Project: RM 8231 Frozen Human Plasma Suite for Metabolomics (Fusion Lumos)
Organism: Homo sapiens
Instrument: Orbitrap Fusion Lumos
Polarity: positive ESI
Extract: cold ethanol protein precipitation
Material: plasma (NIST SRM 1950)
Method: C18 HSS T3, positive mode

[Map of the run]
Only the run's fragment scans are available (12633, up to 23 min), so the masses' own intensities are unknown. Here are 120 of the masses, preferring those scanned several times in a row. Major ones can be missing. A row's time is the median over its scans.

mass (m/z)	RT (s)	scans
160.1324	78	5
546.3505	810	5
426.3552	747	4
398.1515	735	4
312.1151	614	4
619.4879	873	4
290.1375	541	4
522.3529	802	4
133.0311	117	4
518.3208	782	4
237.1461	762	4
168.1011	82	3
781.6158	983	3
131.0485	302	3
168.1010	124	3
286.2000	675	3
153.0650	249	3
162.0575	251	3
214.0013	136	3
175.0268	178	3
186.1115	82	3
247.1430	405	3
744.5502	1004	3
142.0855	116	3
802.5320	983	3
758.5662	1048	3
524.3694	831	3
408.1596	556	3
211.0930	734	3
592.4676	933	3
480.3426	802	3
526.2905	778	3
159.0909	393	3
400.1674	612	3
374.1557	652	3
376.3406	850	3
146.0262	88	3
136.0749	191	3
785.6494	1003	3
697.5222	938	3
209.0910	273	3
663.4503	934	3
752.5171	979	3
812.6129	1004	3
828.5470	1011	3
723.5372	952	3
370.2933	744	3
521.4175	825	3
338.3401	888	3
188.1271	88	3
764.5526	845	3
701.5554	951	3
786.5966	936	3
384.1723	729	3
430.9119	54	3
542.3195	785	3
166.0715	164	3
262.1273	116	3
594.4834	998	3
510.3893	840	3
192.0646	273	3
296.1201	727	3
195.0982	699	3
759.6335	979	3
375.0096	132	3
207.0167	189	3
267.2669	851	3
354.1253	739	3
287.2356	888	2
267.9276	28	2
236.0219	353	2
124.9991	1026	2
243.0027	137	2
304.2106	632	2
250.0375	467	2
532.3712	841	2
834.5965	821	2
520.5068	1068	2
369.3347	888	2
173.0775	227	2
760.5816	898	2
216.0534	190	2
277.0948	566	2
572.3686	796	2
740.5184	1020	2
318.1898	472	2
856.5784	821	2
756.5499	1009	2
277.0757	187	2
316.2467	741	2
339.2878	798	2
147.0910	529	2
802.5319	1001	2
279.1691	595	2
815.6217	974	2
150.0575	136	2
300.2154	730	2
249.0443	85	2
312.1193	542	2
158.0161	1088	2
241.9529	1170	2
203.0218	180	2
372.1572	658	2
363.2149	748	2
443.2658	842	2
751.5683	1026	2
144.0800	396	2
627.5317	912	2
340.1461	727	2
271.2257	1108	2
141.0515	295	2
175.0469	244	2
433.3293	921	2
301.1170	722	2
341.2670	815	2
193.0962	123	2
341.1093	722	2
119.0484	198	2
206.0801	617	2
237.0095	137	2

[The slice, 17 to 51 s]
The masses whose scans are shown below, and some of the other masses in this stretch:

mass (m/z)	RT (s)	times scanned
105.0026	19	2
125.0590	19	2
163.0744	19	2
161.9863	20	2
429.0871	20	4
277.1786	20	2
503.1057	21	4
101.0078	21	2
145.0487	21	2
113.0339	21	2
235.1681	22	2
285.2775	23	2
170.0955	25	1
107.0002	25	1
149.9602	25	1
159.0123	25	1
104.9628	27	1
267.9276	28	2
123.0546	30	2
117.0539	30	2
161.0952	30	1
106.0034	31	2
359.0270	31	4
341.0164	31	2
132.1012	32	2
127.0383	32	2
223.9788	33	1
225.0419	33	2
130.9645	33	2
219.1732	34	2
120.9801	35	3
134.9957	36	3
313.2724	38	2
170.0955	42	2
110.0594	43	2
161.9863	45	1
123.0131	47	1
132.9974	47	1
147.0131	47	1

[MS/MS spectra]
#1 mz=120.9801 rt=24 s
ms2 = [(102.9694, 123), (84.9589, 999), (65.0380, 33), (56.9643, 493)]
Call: Probably not a sample metabolite as such: calcium adduct ion, CaCH5O4+. Estimated probability 0.56.

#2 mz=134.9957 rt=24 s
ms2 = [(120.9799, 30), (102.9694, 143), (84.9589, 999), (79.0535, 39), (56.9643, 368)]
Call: Probably not a sample metabolite as such: calcium adduct ion, CaC2H7O4+. Estimated probability 0.78.

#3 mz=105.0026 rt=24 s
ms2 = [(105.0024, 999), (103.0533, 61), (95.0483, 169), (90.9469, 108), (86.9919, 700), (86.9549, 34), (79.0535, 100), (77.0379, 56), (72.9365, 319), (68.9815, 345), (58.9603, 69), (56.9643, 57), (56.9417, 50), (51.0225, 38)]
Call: Neutral losses: H2O to 86.9919, 2 H2O to 68.9815.

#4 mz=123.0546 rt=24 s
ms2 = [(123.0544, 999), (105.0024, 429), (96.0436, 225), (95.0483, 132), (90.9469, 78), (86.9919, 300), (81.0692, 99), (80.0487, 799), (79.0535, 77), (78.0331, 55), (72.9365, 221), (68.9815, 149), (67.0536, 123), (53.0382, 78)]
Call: Likely Nicotinamide, NC(=O)c1cccnc1 or a close isomer (C6H6N2O, [M+H]+).

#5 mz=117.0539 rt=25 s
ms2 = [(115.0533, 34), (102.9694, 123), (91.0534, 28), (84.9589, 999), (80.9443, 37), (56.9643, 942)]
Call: Best ion formula, uncertain: C5H9O3+. This spectrum alone may not be enough to confirm it. Some main peaks are unassigned, so the spectrum may be mixed.

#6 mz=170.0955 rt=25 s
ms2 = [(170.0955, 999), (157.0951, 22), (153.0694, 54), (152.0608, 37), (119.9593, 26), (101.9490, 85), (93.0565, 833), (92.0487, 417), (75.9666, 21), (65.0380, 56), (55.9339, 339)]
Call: Ion formula C12H12N+; adduct and structure open. Estimated probability 1.00. Likely class: Benzene and substituted derivatives.
Peak formulas, by exact mass:
  170.0955 = precursor
  153.0694 = C12H9+ (loss of NH3)
  93.0565 = C6H7N+•
  92.0487 = C6H6N+ (loss of C6H6)
  65.0380 = C5H5+

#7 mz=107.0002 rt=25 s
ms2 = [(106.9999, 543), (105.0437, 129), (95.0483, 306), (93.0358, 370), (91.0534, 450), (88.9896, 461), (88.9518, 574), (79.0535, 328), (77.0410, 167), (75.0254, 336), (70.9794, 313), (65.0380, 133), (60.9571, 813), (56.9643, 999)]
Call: Neutral losses: H2O to 88.9896, 2 H2O to 70.9794.

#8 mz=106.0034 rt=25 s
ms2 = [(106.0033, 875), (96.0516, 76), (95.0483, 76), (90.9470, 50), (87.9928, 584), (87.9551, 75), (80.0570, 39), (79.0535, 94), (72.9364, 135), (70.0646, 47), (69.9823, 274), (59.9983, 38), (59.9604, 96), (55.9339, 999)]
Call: Neutral losses: H2O to 87.9928, 2 H2O to 69.9823.

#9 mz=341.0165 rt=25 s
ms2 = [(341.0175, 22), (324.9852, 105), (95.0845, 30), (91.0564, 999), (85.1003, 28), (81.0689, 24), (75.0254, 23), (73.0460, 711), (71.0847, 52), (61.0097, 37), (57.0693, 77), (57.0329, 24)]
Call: Likely metal adduct ion. Estimated probability 0.82.

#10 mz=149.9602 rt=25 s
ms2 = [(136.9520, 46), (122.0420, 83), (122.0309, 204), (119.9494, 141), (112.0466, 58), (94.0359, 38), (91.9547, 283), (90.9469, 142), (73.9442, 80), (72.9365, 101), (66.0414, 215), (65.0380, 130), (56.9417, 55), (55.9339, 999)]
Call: Probably not a sample metabolite as such: iron adduct ion, FeC2H6O4+. Estimated probability 0.97.

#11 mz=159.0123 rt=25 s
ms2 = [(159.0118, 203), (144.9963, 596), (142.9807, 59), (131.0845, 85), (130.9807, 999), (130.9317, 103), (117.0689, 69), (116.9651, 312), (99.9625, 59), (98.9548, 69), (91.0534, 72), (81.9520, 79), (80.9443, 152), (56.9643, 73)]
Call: Neutral losses: C2H4 to 130.9807, C3H6 to 116.9651.

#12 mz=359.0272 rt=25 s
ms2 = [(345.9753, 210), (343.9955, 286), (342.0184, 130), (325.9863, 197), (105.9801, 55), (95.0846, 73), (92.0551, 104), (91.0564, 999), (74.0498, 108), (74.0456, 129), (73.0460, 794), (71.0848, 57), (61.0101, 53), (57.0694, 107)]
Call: Small ions: 95.0846 C7H11+, 71.0848 C5H11+, 57.0694 C4H9+.

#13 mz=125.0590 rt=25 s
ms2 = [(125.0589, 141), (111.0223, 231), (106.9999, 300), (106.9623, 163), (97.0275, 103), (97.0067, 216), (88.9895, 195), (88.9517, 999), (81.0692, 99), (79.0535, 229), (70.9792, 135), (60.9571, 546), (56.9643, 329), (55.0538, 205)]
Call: Best ion formula, uncertain: C7H9O2+. This spectrum alone may not be enough to confirm it. Some main peaks are unassigned, so the spectrum may be mixed.

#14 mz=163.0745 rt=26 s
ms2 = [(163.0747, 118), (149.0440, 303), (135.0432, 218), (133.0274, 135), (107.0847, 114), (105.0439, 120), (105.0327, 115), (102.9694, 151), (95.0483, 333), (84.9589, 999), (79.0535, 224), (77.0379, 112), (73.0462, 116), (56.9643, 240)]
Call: Ion formula C10H11O2+; adduct and structure open.

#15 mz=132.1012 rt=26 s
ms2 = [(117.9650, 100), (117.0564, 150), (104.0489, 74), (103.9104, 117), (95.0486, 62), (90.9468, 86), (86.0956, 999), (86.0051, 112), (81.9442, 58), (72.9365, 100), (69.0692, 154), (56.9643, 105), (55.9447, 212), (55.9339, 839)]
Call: [M+H]+ of C6H13NO2; a weak lead is Isoleucine, CCC(C)C(N)C(=O)O or something close to it. Some main peaks are unassigned, so the spectrum may be mixed.

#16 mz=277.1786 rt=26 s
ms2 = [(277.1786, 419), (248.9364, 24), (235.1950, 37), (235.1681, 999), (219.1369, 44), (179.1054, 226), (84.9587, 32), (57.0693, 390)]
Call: [M+H]+ of C17H24O3; a weak lead is (2,6-ditert-butyl-4-formylphenyl) acetate, CC(=O)Oc1c(C(C)(C)C)cc(C=O)cc1C(C)(C)C or something close to it. Estimated probability 0.51.
Peak formulas, by exact mass:
  277.1786 = precursor
  235.1681 = C15H23O2+ (loss of C2H2O)
  219.1369 = C14H19O2+ (loss of C3H6O)
  179.1054 = C11H15O2+ (loss of C6H10O)
  57.0693 = C4H9+
Chance of each structure for C17H24O3 [M+H]+:
  29% (2,6-ditert-butyl-4-formylphenyl) acetate, CC(=O)Oc1c(C(C)(C)C)cc(C=O)cc1C(C)(C)C
  5% (2,4-ditert-butyl-6-formylphenyl) acetate, CC(=O)Oc1c(C=O)cc(C(C)(C)C)cc1C(C)(C)C
  3% (3,6-ditert-butyl-2-formylphenyl) acetate, CC(=O)Oc1c(C(C)(C)C)ccc(C(C)(C)C)c1C=O
  3% CC(=O)OC=C1C=C(C(C)(C)C)C(=O)C(C(C)(C)C)=C1
  60% not listed

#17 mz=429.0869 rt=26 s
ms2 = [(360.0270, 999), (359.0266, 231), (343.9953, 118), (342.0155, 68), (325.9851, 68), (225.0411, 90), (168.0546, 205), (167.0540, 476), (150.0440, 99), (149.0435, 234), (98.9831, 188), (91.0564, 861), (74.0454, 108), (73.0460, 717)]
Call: Likely siloxane background ion. This scan alone may not settle the call. Estimated probability 0.93.

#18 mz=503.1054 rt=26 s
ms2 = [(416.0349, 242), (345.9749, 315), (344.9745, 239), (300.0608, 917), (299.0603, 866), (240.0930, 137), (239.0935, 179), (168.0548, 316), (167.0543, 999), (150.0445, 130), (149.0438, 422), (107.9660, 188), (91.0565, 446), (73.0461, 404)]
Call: Likely siloxane background ion. Estimated probability 0.95.

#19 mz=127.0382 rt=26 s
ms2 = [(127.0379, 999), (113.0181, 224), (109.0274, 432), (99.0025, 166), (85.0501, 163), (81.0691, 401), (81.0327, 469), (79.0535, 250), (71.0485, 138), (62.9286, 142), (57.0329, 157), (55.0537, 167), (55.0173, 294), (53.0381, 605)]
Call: Ion formula C6H7O3+; adduct and structure open. Estimated probability 1.00.
Peak formulas, by exact mass:
  127.0379 = precursor
  109.0274 = C6H5O2+ (loss of H2O)
  81.0327 = C5H5O+ (loss of CH2O2)
  71.0485 = C4H7O+ (loss of C2O2)
  57.0329 = C3H5O+ (loss of C3H2O2)
  55.0537 = C4H7+ (loss of C2O3)
  55.0173 = C3H3O+ (loss of C3H4O2)
  53.0381 = C4H5+ (loss of C2H2O3)

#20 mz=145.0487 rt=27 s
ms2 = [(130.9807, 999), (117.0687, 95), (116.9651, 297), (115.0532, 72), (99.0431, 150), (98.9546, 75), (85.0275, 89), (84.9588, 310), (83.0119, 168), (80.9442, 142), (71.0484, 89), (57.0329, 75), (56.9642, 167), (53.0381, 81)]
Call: Best ion formula, uncertain: C6H9O4+. Some main peaks are unassigned, so the spectrum may be mixed.

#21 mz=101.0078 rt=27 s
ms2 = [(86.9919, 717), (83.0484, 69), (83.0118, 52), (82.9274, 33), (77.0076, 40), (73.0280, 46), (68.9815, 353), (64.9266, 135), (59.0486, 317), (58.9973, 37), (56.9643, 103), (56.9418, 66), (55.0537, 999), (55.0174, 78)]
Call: Neutral losses: CH4O to 68.9815.

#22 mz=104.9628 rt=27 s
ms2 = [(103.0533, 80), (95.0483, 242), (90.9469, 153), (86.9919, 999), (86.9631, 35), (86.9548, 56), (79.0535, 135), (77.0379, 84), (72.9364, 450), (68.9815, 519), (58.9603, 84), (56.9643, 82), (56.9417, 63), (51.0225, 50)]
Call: Neutral losses: CH4O to 72.9364.

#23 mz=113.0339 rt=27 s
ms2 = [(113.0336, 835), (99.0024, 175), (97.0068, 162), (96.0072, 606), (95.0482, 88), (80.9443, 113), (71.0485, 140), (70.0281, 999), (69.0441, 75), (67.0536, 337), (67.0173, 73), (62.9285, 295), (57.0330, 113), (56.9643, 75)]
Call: [M+H]+ of C4H4N2O2; best candidate, uncertain: Uracil, O=c1cc[nH]c(=O)[nH]1. Estimated probability 0.58.
Peak formulas, by exact mass:
  113.0336 = precursor
  96.0072 = C4H2NO2+ (loss of NH3)
  70.0281 = C3H4NO+ (loss of HNCO)
  69.0441 = C3H5N2+ (loss of CO2)
  57.0330 = C3H5O+ (loss of CN2O)
Chance of each structure for C4H4N2O2 [M+H]+:
  58% Uracil, O=c1cc[nH]c(=O)[nH]1
  42% not listed

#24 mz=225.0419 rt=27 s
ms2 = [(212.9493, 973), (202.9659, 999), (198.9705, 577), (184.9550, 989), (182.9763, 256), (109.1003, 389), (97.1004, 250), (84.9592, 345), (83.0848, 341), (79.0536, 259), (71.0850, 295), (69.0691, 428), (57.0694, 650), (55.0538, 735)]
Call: Small ions: 83.0848 C6H11+, 79.0536 C6H7+, 71.0850 C5H11+, 69.0691 C5H9+, 57.0694 C4H9+, 55.0538 C4H7+.

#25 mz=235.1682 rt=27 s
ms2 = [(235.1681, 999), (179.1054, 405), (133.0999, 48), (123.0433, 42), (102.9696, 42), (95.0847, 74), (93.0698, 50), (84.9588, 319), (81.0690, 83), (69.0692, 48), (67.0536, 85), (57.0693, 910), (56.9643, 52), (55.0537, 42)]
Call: [M+H]+ of C15H22O2; a weak lead is 3,5-Ditert-butyl-4-hydroxybenzaldehyde, CC(C)(C)c1cc(C=O)cc(C(C)(C)C)c1O or something close to it. Estimated probability 0.53.
Peak formulas, by exact mass:
  235.1681 = precursor
  179.1054 = C11H15O2+ (loss of C4H8)
  133.0999 = C10H13+
  123.0433 = C7H7O2+
  95.0847 = C7H11+
  93.0698 = C7H9+
  81.0690 = C6H9+
  69.0692 = C5H9+
  67.0536 = C5H7+
  57.0693 = C4H9+
  55.0537 = C4H7+
Chance of each structure for C15H22O2 [M+H]+:
  36% 3,5-Ditert-butyl-4-hydroxybenzaldehyde, CC(C)(C)c1cc(C=O)cc(C(C)(C)C)c1O
  12% 3,5-Di-tert-butylsalicylaldehyde, CC(C)(C)c1cc(C=O)c(O)c(C(C)(C)C)c1
  52% not listed

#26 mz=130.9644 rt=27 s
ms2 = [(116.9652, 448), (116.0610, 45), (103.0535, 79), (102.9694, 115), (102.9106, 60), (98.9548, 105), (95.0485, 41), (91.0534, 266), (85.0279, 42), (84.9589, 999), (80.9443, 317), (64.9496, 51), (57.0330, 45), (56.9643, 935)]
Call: Probably not a sample metabolite as such: calcium adduct ion, CaC2H3O4+. This scan alone may not settle the call. Estimated probability 0.83.

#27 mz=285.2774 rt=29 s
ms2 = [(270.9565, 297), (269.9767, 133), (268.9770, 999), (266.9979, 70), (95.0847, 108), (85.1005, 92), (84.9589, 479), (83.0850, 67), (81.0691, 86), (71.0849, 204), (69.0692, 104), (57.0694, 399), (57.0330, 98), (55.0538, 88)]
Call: Ion formula C18H37O2+; adduct and structure open. Some main peaks are unassigned, so the spectrum may be mixed.

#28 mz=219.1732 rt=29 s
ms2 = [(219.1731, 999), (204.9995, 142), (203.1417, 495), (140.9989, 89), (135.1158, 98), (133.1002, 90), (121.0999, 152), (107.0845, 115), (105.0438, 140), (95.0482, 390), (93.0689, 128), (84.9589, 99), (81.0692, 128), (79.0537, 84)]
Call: Ion formula C15H23O+; adduct and structure open. Estimated probability 1.00.
Peak formulas, by exact mass:
  219.1731 = precursor
  203.1417 = C14H19O+ (loss of CH4)
  135.1158 = C10H15+ (loss of C5H8O)
  133.1002 = C10H13+ (loss of C5H10O)
  121.0999 = C9H13+ (loss of C6H10O)
  107.0845 = C8H11+
  95.0482 = C6H7O+
  93.0689 = C7H9+
  81.0692 = C6H9+
  79.0537 = C6H7+
Chance of each structure:
  19% 3,5-Di-tert-butyl-4-hydroxybenzyl alcohol, CC(C)(C)c1cc(CO)cc(C(C)(C)C)c1O as [M+H-H2O]+
  4% Muurolladie-3-One, CC1=CC2C(CC1=O)C(C)=CCC2C(C)C as [M+H]+
  77% not listed

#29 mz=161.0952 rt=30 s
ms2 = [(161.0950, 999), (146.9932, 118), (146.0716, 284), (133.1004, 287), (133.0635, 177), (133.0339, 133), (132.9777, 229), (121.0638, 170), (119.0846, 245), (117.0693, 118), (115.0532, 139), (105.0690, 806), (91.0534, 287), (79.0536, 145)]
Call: Ion formula C11H13O+; adduct and structure open. Estimated probability 0.99.
Peak formulas, by exact mass:
  161.0950 = precursor
  146.0716 = C10H10O+•
  133.1004 = C10H13+ (loss of CO)
  133.0635 = C9H9O+ (loss of C2H4)
  121.0638 = C8H9O+ (loss of C3H4)
  119.0846 = C9H11+ (loss of C2H2O)
  117.0693 = C9H9+ (loss of C2H4O)
  115.0532 = C9H7+ (loss of C2H6O)
  105.0690 = C8H9+ (loss of C3H4O)
  91.0534 = C7H7+ (loss of C4H6O)
  79.0536 = C6H7+ (loss of C5H6O)

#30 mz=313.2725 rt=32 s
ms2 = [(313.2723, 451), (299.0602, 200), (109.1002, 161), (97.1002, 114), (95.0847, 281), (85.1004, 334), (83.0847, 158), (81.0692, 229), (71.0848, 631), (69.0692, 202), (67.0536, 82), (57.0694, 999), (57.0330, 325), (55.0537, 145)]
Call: Lipid MG 16:0 (C19H38O4, [M+H-H2O]+); chains and positions are not fixed. Estimated probability 0.91.
Peak formulas, by exact mass:
  313.2723 = precursor
  109.1002 = C8H13+
  97.1002 = C7H13+
  95.0847 = C7H11+
  85.1004 = C6H13+
  83.0847 = C6H11+
  81.0692 = C6H9+
  71.0848 = C5H11+
  69.0692 = C5H9+
  67.0536 = C5H7+
  57.0694 = C4H9+
  57.0330 = C3H5O+
  55.0537 = C4H7+

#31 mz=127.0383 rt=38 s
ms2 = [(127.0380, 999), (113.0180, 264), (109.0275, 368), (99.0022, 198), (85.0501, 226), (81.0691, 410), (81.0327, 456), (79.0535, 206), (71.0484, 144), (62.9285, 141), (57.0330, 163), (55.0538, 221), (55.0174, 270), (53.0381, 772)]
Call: Ion formula C6H7O3+; adduct and structure open. Estimated probability 1.00.
Peak formulas, by exact mass:
  127.0380 = precursor
  109.0275 = C6H5O2+ (loss of H2O)
  81.0327 = C5H5O+ (loss of CH2O2)
  71.0484 = C4H7O+ (loss of C2O2)
  57.0330 = C3H5O+ (loss of C3H2O2)
  55.0538 = C4H7+ (loss of C2O3)
  55.0174 = C3H3O+ (loss of C3H4O2)
  53.0381 = C4H5+ (loss of C2H2O3)

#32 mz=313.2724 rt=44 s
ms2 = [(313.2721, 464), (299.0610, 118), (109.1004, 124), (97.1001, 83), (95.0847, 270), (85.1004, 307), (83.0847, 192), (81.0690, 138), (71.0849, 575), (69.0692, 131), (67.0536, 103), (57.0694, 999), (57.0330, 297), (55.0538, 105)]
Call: Ion formula C19H37O3+; adduct and structure open. Estimated probability 1.00. Likely class: Glycerolipids.
Peak formulas, by exact mass:
  313.2721 = precursor
  109.1004 = C8H13+
  97.1001 = C7H13+
  95.0847 = C7H11+
  85.1004 = C6H13+
  83.0847 = C6H11+
  81.0690 = C6H9+
  71.0849 = C5H11+
  69.0692 = C5H9+
  67.0536 = C5H7+
  57.0694 = C4H9+
  57.0330 = C3H5O+
  55.0538 = C4H7+

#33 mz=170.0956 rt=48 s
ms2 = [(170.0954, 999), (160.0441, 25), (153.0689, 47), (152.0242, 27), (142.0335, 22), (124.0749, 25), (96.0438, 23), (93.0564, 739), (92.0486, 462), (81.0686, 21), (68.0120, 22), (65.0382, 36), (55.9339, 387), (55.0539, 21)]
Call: Ion formula C12H12N+; adduct and structure open. Estimated probability 1.00.
Peak formulas, by exact mass:
  170.0954 = precursor
  153.0689 = C12H9+ (loss of NH3)
  93.0564 = C6H7N+•
  92.0486 = C6H6N+ (loss of C6H6)
  65.0382 = C5H5+

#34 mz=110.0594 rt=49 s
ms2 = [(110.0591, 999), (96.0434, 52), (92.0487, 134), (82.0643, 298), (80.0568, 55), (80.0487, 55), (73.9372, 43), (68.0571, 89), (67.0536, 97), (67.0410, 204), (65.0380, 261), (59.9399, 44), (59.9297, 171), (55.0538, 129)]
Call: Ion C6H8NO+, likely [M+H]+ of C6H7NO; structure open. Estimated probability 0.74.
Peak formulas, by exact mass:
  110.0591 = precursor
  96.0434 = C5H6NO+ (loss of CH2)
  92.0487 = C6H6N+ (loss of H2O)
  82.0643 = C5H8N+ (loss of CO)
  80.0487 = C5H6N+ (loss of CH2O)
  67.0536 = C5H7+ (loss of HNCO)
  65.0380 = C5H5+ (loss of CH3NO)
  55.0538 = C4H7+ (loss of C2HNO)

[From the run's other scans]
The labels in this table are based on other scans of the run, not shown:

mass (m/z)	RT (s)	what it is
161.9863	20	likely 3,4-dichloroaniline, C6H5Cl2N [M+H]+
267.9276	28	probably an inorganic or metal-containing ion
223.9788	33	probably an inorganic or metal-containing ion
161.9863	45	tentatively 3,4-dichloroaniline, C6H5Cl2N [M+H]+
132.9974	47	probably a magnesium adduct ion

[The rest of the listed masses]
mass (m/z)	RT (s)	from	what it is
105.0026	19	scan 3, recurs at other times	unlabelled (perhaps background, or a peak's tail)
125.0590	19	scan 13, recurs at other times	tentatively C7H9O2+ (the spectrum may be mixed) (perhaps background, or a peak's tail)
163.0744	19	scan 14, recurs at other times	probably C10H11O2+ (perhaps background, or a peak's tail)
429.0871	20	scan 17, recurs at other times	probably a siloxane background ion (perhaps background, or a peak's tail)
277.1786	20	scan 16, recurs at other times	tentatively (2,6-ditert-butyl-4-formylphenyl) acetate or an isomer, C17H24O3 [M+H]+, usually a lab contaminant (perhaps background, or a peak's tail)
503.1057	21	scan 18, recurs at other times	probably a siloxane background ion (perhaps background, or a peak's tail)
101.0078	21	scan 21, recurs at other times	unlabelled (perhaps background, or a peak's tail)
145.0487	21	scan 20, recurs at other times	tentatively C6H9O4+ (the spectrum may be mixed) (perhaps background, or a peak's tail)
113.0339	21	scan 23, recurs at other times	tentatively Uracil, C4H4N2O2 [M+H]+ (perhaps background, or a peak's tail)
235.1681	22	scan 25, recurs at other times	tentatively 3,5-Ditert-butyl-4-hydroxybenzaldehyde or an isomer, C15H22O2 [M+H]+, usually a lab contaminant (perhaps background, or a peak's tail)
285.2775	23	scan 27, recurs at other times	probably C18H37O2+ (the spectrum may be mixed) (perhaps background, or a peak's tail)
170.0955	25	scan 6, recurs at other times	C12H12N+ (perhaps background, or a peak's tail)
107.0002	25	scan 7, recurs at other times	unlabelled (perhaps background, or a peak's tail)
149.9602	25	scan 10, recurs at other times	probably an iron adduct ion (perhaps background, or a peak's tail)
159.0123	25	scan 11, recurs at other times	unlabelled (perhaps background, or a peak's tail)
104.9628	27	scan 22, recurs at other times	unlabelled (perhaps background, or a peak's tail)
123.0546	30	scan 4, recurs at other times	likely Nicotinamide or an isomer, C6H6N2O [M+H]+ (perhaps background, or a peak's tail)
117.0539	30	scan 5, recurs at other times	tentatively C5H9O3+ (the spectrum may be mixed) (perhaps background, or a peak's tail)
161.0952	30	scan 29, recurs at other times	C11H13O+ (perhaps background, or a peak's tail)
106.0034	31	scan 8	unlabelled
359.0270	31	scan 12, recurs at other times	unlabelled (perhaps background, or a peak's tail)
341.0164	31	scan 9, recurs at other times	probably a metal adduct ion (perhaps background, or a peak's tail)
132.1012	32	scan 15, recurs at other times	tentatively Isoleucine or an isomer, C6H13NO2 [M+H]+ (the spectrum may be mixed) (perhaps background, or a peak's tail)
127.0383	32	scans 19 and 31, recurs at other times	C6H7O3+ (perhaps background, or a peak's tail)
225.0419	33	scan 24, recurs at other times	unlabelled (perhaps background, or a peak's tail)
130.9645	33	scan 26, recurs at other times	probably a calcium adduct ion (perhaps background, or a peak's tail)
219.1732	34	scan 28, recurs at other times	C15H23O+ (perhaps background, or a peak's tail)
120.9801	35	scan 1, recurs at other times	probably a calcium adduct ion (perhaps background, or a peak's tail)
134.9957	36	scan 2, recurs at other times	probably a calcium adduct ion (perhaps background, or a peak's tail)
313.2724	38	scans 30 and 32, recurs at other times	MG 16:0, C19H38O4 [M+H-H2O]+ (perhaps background, or a peak's tail)
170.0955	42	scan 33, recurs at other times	C12H12N+ (perhaps background, or a peak's tail)
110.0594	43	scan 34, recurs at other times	probably C6H7NO [M+H]+ (perhaps background, or a peak's tail)
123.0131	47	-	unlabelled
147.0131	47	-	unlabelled